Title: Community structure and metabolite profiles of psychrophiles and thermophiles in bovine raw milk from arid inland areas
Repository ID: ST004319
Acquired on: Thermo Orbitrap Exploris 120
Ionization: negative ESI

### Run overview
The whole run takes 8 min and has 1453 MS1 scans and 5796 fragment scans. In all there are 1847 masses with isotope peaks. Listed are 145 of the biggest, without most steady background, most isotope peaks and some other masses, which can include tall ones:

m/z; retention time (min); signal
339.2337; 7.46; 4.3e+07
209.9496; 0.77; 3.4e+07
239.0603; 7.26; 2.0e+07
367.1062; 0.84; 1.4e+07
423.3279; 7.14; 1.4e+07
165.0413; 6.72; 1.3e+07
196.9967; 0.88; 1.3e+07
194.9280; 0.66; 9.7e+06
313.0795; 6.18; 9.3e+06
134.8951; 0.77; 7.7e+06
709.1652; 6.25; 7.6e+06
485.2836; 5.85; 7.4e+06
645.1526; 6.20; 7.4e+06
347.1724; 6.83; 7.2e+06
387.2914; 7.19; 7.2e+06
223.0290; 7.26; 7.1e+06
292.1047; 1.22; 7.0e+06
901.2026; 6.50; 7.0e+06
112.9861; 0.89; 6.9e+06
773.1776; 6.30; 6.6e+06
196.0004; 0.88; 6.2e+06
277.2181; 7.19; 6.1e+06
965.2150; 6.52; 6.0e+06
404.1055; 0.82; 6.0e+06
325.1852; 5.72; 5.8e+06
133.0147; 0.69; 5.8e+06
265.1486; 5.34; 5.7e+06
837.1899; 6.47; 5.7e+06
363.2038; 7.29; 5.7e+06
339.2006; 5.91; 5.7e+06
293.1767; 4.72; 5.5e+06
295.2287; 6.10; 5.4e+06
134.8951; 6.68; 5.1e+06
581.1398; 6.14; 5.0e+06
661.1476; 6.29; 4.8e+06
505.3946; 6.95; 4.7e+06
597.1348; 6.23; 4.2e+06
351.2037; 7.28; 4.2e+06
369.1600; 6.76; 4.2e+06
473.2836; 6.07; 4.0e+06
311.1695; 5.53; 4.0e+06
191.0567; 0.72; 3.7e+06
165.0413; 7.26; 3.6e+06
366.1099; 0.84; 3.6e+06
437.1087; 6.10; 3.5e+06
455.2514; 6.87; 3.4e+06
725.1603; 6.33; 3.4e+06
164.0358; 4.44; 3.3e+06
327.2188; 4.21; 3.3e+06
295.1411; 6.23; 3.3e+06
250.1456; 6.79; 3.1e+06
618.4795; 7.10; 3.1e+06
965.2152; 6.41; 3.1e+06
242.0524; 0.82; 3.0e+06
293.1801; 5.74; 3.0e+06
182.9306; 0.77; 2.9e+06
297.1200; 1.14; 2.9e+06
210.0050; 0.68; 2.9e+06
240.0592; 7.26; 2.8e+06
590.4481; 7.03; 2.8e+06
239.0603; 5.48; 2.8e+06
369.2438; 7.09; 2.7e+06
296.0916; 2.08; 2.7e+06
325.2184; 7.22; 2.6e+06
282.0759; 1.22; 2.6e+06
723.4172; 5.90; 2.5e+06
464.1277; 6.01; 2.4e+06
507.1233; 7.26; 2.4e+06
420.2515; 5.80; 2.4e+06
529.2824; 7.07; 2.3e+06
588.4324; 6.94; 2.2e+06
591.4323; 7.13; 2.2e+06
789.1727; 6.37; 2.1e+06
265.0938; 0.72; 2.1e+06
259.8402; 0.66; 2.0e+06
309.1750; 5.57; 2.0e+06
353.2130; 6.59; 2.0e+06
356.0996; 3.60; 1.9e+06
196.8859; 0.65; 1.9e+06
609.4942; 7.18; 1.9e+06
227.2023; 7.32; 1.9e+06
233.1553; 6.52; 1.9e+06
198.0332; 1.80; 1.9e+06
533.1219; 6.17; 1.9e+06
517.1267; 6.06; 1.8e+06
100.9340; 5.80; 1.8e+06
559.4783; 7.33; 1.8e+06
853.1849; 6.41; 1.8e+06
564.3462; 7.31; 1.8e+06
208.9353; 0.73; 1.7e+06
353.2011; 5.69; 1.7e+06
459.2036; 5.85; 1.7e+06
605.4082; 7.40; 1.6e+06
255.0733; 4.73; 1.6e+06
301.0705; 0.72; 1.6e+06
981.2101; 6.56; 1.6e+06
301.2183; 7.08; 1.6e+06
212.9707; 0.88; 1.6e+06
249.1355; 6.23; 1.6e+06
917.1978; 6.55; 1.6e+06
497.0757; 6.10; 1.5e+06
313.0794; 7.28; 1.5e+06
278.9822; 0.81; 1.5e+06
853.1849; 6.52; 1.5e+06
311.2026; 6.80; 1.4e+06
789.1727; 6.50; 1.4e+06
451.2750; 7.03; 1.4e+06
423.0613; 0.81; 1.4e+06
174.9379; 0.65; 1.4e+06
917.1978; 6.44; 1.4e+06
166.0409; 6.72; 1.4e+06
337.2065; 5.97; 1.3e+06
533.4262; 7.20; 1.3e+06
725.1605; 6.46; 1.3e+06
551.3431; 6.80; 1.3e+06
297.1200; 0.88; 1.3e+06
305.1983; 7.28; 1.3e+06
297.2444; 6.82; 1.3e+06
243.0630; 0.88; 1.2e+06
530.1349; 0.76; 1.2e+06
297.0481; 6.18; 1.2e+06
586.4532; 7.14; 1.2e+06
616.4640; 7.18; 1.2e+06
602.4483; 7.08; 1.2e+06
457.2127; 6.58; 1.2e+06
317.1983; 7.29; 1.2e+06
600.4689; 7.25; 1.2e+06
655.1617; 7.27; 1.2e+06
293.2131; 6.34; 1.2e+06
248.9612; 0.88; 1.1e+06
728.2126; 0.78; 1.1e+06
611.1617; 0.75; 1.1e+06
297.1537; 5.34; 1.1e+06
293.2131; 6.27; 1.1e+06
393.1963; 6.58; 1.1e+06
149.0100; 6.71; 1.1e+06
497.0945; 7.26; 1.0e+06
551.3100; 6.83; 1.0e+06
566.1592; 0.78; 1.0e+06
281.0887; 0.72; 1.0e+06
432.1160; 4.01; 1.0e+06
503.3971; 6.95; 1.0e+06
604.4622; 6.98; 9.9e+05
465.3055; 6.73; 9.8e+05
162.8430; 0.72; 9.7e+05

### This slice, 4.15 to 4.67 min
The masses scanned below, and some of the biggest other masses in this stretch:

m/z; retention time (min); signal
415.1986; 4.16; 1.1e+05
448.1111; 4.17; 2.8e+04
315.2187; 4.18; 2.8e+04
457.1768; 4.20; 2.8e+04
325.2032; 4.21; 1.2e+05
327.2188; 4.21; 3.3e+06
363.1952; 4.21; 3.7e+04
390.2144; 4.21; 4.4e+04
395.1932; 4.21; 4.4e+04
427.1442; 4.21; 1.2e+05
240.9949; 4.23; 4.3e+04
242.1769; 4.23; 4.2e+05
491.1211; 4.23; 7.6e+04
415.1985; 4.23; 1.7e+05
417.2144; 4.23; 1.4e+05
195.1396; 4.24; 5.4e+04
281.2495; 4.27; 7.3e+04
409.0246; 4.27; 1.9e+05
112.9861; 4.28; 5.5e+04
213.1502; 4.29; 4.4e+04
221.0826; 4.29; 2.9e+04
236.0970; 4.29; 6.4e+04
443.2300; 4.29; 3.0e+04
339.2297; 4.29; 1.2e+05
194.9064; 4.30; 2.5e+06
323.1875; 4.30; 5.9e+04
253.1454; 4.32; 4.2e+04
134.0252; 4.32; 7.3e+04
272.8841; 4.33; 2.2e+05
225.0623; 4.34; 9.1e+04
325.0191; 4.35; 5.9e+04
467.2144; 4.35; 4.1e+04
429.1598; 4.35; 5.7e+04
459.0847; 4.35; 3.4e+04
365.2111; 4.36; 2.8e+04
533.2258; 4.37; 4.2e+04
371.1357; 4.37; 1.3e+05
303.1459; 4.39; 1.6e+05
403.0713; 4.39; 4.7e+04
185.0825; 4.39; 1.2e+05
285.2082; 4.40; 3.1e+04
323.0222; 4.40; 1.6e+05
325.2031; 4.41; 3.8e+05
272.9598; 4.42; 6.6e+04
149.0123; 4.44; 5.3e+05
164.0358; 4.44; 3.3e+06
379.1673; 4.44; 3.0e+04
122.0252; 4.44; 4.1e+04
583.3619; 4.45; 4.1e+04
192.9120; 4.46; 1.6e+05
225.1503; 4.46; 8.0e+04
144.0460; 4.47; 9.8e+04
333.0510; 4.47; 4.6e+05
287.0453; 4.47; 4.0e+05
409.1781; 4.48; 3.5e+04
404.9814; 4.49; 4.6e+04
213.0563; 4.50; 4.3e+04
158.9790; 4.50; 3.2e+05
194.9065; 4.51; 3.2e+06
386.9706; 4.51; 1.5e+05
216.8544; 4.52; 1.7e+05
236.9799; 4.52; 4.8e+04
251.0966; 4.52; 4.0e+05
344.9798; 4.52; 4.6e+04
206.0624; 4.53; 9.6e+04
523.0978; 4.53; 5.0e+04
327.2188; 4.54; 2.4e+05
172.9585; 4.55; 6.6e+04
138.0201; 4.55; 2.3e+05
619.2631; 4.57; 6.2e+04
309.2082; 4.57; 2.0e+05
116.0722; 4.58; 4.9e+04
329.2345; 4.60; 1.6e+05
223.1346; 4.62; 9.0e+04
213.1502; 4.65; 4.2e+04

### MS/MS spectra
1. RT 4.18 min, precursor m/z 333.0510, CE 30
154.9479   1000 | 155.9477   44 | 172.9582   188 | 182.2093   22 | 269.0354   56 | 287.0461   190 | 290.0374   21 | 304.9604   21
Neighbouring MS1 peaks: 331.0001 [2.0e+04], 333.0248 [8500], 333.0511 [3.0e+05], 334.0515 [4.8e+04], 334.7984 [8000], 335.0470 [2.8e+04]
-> Likely inorganic or metal-containing ion. Confidence 0.80.

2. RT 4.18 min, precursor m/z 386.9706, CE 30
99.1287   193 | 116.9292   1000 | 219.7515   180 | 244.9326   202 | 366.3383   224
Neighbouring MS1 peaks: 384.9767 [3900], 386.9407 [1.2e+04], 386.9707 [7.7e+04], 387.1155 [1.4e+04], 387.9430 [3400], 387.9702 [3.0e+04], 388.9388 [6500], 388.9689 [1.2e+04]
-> Likely inorganic or metal-containing ion. Confidence 0.65.

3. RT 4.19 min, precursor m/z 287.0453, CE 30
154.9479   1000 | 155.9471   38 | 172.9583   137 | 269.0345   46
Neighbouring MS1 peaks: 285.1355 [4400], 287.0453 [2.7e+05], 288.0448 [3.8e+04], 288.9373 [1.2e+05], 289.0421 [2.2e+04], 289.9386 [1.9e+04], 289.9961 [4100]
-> Likely inorganic or metal-containing ion. Confidence 0.80.

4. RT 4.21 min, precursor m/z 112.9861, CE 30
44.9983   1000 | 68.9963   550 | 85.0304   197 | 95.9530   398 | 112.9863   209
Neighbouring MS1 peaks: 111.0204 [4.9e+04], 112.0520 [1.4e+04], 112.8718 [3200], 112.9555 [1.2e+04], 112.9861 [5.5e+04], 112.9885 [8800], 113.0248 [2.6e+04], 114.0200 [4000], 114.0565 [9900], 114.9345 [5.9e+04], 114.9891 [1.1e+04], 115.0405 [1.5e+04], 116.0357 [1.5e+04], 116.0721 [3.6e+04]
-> Composition C2F3O2-; not identified further. Some main peaks are unassigned, so the spectrum may be mixed.

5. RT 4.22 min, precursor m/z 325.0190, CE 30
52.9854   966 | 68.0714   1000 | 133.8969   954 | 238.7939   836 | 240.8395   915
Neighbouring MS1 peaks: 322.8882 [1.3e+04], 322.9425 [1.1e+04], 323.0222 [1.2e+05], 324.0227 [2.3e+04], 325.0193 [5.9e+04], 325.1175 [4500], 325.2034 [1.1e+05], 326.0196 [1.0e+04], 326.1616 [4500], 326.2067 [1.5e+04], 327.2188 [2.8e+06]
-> Likely inorganic or metal-containing ion. Confidence 0.65. The spectrum may be mixed.

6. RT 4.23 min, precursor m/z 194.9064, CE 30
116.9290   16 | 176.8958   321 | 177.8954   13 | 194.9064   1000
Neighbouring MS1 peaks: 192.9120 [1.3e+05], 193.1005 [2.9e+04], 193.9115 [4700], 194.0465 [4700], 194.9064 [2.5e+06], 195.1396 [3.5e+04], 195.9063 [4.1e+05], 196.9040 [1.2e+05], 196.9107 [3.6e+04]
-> Likely inorganic or metal-containing ion. Confidence 0.80.

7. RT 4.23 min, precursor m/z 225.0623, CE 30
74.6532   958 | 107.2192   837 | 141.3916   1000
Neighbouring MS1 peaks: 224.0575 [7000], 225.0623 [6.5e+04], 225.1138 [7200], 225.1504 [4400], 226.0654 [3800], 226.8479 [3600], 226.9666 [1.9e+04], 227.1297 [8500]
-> Composition C7H13O8-; not identified further. A better scan would help confirm this. Some main peaks are unassigned, so the spectrum may be mixed.

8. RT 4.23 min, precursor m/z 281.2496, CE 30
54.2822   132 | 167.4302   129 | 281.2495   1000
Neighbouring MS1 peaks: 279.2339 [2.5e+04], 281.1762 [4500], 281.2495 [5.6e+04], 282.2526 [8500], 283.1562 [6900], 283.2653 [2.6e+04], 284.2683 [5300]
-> Composition C18H33O2-; not identified further. A better scan would help confirm this.

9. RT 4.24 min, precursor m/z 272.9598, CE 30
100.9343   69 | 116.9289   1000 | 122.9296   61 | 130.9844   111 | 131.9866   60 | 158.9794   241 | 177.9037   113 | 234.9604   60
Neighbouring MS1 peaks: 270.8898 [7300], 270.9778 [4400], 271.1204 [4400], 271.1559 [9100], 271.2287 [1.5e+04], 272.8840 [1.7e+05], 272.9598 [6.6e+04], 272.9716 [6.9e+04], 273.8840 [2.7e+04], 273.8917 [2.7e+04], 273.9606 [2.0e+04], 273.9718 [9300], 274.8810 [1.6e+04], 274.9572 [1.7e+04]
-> Likely inorganic or metal-containing ion. Confidence 0.80. The spectrum may be mixed.

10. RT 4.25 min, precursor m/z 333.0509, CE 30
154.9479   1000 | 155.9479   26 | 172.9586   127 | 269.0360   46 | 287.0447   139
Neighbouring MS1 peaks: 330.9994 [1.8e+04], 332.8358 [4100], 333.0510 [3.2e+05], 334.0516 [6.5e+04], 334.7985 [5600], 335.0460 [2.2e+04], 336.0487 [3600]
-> Likely inorganic or metal-containing ion. Confidence 0.80.

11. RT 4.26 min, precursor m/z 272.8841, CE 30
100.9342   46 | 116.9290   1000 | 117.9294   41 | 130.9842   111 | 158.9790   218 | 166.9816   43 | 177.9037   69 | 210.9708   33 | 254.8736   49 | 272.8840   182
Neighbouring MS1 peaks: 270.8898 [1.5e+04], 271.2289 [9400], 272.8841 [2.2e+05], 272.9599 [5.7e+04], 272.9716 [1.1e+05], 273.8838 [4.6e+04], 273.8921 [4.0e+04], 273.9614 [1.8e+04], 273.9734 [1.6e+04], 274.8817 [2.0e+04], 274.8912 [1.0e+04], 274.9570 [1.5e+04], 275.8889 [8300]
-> Likely inorganic or metal-containing ion. Confidence 0.80.

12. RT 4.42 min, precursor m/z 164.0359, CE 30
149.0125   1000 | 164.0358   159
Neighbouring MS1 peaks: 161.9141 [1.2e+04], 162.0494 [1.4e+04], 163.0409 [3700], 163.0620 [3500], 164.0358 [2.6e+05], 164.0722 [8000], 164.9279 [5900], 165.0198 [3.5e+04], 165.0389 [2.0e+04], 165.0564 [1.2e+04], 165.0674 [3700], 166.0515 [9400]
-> Ion C8H6NO3-, likely [M-H]- of C8H7NO3; structure open. Confidence 0.89.
Chance of each structure for C8H7NO3 [M-H]-: Coixol, COc1ccc2nc(O)oc2c1 (0.40); 5-methoxy-3H-1,3-benzoxazol-2-one, COc1ccc2oc(=O)[nH]c2c1 (0.04); none of these (0.56)

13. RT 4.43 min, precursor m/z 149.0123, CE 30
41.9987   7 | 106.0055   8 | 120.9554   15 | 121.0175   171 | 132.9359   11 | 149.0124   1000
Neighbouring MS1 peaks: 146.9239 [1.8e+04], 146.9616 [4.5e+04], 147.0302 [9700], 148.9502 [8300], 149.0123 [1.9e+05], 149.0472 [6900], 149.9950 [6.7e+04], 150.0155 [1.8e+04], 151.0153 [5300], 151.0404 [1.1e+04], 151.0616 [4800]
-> Comes out with scan 12, which has this ion among its fragments, so it may be a piece formed before the scan. Going by this scan only: Mass differences fit CO to 121.0175. Formula candidates: C4H6ClN2O2-, score 0.09. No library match.

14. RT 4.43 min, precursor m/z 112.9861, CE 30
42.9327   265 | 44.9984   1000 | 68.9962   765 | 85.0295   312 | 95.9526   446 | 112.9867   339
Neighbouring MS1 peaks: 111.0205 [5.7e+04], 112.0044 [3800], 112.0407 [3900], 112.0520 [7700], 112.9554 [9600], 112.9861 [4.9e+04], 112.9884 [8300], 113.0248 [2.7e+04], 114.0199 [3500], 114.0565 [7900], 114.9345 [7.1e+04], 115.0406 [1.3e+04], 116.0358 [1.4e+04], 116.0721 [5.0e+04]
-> Composition C2F3O2-; not identified further.

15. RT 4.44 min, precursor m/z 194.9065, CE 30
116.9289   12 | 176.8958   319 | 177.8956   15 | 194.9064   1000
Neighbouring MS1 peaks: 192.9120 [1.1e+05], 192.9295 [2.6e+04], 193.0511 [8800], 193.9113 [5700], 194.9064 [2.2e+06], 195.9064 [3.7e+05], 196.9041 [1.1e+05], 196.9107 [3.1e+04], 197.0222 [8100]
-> Likely inorganic or metal-containing ion. Confidence 0.80.

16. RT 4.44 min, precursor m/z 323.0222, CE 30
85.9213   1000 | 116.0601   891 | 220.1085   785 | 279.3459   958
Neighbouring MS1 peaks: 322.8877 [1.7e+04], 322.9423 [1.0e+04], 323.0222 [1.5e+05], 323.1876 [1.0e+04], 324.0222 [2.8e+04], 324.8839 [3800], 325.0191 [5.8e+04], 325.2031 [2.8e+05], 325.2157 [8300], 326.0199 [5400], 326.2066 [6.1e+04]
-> Likely inorganic or metal-containing ion. A better scan would help confirm this. Confidence 0.78.

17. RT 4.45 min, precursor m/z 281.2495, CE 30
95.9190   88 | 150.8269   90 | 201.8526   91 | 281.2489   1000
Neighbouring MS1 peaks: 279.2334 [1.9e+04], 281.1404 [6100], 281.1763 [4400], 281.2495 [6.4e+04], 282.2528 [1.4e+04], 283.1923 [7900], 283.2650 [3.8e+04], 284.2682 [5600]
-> Composition C18H33O2-; not identified further.

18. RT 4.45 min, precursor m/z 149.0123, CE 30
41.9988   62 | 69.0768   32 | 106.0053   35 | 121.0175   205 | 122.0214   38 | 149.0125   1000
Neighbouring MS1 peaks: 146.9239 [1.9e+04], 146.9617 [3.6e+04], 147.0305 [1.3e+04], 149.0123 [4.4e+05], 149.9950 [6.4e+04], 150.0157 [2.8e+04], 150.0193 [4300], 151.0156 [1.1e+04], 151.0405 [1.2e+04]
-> Appears at about the same time as scan 12, which has this ion among its fragments, so it may be a piece formed before the scan. From this scan alone: Mass differences fit CO to 121.0175, HNCO to 106.0053. Formula: undetermined. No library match.

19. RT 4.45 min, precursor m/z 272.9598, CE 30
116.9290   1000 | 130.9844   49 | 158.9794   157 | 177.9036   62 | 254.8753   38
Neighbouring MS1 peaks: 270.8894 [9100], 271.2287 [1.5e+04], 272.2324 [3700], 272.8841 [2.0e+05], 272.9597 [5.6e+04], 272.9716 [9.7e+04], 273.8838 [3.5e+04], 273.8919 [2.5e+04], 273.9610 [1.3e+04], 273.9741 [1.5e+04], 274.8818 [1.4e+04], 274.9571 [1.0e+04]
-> Likely inorganic or metal-containing ion. Confidence 0.80. The spectrum may be mixed.

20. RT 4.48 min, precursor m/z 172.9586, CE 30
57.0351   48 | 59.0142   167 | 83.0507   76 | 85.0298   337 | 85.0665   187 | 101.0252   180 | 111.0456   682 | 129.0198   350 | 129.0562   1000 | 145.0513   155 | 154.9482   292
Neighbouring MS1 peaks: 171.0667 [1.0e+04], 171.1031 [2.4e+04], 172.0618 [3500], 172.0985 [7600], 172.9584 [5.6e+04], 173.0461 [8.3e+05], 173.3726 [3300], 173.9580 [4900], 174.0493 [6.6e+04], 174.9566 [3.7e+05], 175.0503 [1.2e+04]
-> Formula: undetermined. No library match. The spectrum may be mixed.

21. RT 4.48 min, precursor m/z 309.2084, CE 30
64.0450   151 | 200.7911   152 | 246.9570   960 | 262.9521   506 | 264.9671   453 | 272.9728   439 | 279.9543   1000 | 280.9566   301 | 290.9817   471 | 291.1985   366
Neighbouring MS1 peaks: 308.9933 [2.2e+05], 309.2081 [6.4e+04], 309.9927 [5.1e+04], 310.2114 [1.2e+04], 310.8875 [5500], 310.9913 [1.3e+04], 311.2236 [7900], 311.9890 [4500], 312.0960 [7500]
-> Tentative composition C18H29O4-. This ion alone may not settle the call. Some main peaks are unassigned, so the spectrum may be mixed. The spectrum may be mixed.

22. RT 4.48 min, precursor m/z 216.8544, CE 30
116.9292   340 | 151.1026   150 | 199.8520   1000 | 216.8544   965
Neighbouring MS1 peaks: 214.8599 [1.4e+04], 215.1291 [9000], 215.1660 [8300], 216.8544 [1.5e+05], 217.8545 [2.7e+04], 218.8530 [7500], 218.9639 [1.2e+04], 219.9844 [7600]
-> Likely inorganic or metal-containing ion. A better scan would help confirm this. Confidence 0.78.

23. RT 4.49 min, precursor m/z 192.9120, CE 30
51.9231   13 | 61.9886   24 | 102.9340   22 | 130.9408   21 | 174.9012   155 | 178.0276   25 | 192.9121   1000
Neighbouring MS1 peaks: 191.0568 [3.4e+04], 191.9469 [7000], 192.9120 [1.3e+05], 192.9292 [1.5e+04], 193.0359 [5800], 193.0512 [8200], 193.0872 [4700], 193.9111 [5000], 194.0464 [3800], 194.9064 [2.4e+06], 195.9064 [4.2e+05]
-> Likely inorganic or metal-containing ion. Confidence 0.80.

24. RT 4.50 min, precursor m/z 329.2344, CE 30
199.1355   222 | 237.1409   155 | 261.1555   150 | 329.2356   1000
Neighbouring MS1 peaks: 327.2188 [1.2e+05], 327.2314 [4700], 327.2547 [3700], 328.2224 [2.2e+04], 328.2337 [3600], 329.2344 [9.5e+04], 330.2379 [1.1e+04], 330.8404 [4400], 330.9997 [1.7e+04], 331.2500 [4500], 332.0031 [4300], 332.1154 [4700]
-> Composition C18H33O5-; not identified further.

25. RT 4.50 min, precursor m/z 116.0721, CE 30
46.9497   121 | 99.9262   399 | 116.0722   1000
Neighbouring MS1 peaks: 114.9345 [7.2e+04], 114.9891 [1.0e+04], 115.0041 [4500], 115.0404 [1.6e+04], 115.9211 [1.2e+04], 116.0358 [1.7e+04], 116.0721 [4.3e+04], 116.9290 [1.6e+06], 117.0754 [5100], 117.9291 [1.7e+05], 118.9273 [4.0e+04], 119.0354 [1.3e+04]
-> Composition C5H10NO2-; not identified further. A better scan would help confirm this.

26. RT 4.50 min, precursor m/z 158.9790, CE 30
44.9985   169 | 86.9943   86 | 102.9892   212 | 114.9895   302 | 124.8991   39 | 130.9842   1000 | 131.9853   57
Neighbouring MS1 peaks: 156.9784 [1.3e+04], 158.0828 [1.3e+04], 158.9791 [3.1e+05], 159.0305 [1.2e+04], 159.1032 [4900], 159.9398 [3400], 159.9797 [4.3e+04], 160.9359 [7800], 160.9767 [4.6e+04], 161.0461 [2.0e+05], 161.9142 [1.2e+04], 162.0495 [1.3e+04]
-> Reads as magnesium adduct ion (MgC3H3O6-). Confidence 0.86.

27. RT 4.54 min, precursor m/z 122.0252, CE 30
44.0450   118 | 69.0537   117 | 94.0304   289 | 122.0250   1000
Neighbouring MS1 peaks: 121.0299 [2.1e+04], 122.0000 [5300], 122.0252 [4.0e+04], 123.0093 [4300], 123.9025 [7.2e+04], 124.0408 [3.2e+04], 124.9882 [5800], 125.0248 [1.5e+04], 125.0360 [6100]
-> Ion C6H4NO2-, likely [M-H]- of C6H5NO2; structure open. Confidence 0.90.
Peak formulas, by exact mass: 94.0304: C5H4NO-; 122.0250: precursor

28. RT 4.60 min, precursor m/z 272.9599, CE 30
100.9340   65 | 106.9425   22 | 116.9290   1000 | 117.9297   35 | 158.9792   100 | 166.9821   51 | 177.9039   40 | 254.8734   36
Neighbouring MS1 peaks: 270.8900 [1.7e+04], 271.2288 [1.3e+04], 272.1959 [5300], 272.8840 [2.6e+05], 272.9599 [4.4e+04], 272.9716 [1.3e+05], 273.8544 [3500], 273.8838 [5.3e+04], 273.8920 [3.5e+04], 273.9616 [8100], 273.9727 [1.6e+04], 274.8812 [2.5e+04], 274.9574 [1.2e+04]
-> Likely inorganic or metal-containing ion. Confidence 0.80. The spectrum may be mixed.

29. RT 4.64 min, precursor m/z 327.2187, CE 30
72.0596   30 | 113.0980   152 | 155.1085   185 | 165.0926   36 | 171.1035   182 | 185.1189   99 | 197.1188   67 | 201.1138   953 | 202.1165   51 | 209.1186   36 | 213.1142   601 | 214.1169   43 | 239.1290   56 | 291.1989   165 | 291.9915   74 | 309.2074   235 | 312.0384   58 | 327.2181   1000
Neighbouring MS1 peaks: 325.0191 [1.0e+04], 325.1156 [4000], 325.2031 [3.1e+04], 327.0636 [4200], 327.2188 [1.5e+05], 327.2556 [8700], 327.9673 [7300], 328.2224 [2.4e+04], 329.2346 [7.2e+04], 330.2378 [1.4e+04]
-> Ion C18H31O5-, likely [M-H]- of C18H32O5; structure open. Confidence 0.96.
Peak formulas, by exact mass: 113.0980: C7H13O-; 155.1085: C9H15O2-; 171.1035: C9H15O3-; 185.1189: C10H17O3-; 197.1188: C11H17O3-; 201.1138: C10H17O4-; 213.1142: C11H17O4-; 239.1290: C13H19O4-; 309.2074: C18H29O4-; 327.2181: precursor
Chance of each structure for C18H32O5 [M-H]-: CCCCCC(=O)CCC(O)C(=O)CCCCCCCC(=O)O (in silico) (0.14); none of these (0.86)

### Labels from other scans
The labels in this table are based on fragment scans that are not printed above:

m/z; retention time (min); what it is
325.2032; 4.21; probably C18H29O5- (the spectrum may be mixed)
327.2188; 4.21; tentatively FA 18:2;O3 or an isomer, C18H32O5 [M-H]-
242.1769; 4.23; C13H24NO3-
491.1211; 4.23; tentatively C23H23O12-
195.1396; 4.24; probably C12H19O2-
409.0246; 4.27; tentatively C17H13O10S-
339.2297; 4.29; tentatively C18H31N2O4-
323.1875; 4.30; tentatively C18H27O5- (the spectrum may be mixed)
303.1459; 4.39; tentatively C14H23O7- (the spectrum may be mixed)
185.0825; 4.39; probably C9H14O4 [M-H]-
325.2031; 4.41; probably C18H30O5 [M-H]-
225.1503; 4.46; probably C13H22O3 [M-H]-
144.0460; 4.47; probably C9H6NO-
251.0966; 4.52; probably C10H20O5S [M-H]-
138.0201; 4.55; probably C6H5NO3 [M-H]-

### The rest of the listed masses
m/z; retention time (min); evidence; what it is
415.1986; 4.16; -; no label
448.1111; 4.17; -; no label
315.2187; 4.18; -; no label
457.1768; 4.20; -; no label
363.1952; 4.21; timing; probably [M+Cl]- of the molecule that gives 327.2188 (tentatively FA 18:2;O3 or an isomer)
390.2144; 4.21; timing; probably [M+NO3]- of the molecule that gives 327.2188 (tentatively FA 18:2;O3 or an isomer)
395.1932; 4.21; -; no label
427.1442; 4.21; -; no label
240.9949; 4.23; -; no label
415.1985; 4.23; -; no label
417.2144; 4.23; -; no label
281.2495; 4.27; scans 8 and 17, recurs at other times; probably C18H33O2- (perhaps background, or a peak's tail)
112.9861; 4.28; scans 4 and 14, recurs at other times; probably C2F3O2- (the spectrum may be mixed) (perhaps background, or a peak's tail)
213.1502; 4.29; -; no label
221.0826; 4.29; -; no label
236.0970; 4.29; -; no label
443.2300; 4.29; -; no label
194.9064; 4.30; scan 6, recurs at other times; probably an inorganic or metal-containing ion (perhaps background, or a peak's tail)
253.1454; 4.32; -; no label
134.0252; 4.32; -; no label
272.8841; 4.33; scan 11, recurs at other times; probably an inorganic or metal-containing ion (perhaps background, or a peak's tail)
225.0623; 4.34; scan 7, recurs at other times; probably C7H13O8- (the spectrum may be mixed) (perhaps background, or a peak's tail)
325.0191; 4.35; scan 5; probably an inorganic or metal-containing ion
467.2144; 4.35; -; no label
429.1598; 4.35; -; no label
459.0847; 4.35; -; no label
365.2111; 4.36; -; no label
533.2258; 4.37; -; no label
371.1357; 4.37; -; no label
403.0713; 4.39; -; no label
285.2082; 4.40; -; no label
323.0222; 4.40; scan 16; probably an inorganic or metal-containing ion
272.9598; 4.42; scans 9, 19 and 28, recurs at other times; probably an inorganic or metal-containing ion (perhaps background, or a peak's tail)
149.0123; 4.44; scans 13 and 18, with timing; probably an in-source fragment of the molecule that gives 164.0358 (C8H7NO3)
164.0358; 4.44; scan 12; probably C8H7NO3 [M-H]-
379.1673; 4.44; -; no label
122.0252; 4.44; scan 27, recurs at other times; probably C6H5NO2 [M-H]- (perhaps background, or a peak's tail)
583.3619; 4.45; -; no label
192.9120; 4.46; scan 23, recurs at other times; probably an inorganic or metal-containing ion (perhaps background, or a peak's tail)
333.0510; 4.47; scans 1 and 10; probably an inorganic or metal-containing ion
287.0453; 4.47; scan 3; probably an inorganic or metal-containing ion
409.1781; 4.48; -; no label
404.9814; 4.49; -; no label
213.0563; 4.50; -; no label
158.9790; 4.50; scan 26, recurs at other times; probably a magnesium adduct ion (perhaps background, or a peak's tail)
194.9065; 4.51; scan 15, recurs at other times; probably an inorganic or metal-containing ion (perhaps background, or a peak's tail)
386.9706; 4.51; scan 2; probably an inorganic or metal-containing ion
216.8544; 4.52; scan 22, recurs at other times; probably an inorganic or metal-containing ion (perhaps background, or a peak's tail)
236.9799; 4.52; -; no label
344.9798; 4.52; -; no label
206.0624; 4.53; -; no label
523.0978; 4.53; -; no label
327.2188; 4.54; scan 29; probably C18H32O5 [M-H]-
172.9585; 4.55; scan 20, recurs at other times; no label (perhaps background, or a peak's tail)
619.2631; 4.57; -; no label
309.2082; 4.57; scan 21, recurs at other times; tentatively C18H29O4- (the spectrum may be mixed) (perhaps background, or a peak's tail)
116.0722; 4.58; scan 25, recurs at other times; probably C5H10NO2- (perhaps background, or a peak's tail)
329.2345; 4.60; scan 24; probably C18H33O5-
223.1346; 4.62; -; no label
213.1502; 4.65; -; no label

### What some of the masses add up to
- At 4.21 min, 3 masses probably come from one molecule, tentatively FA 18:2;O3 or an isomer (C18H32O5): 327.2188 [M-H]-, 363.1952 [M+Cl]- and 390.2144 [M+NO3]-.
- At 4.44 min, 2 masses probably come from one molecule, C8H7NO3: 164.0358 [M-H]- and 149.0123 fragment.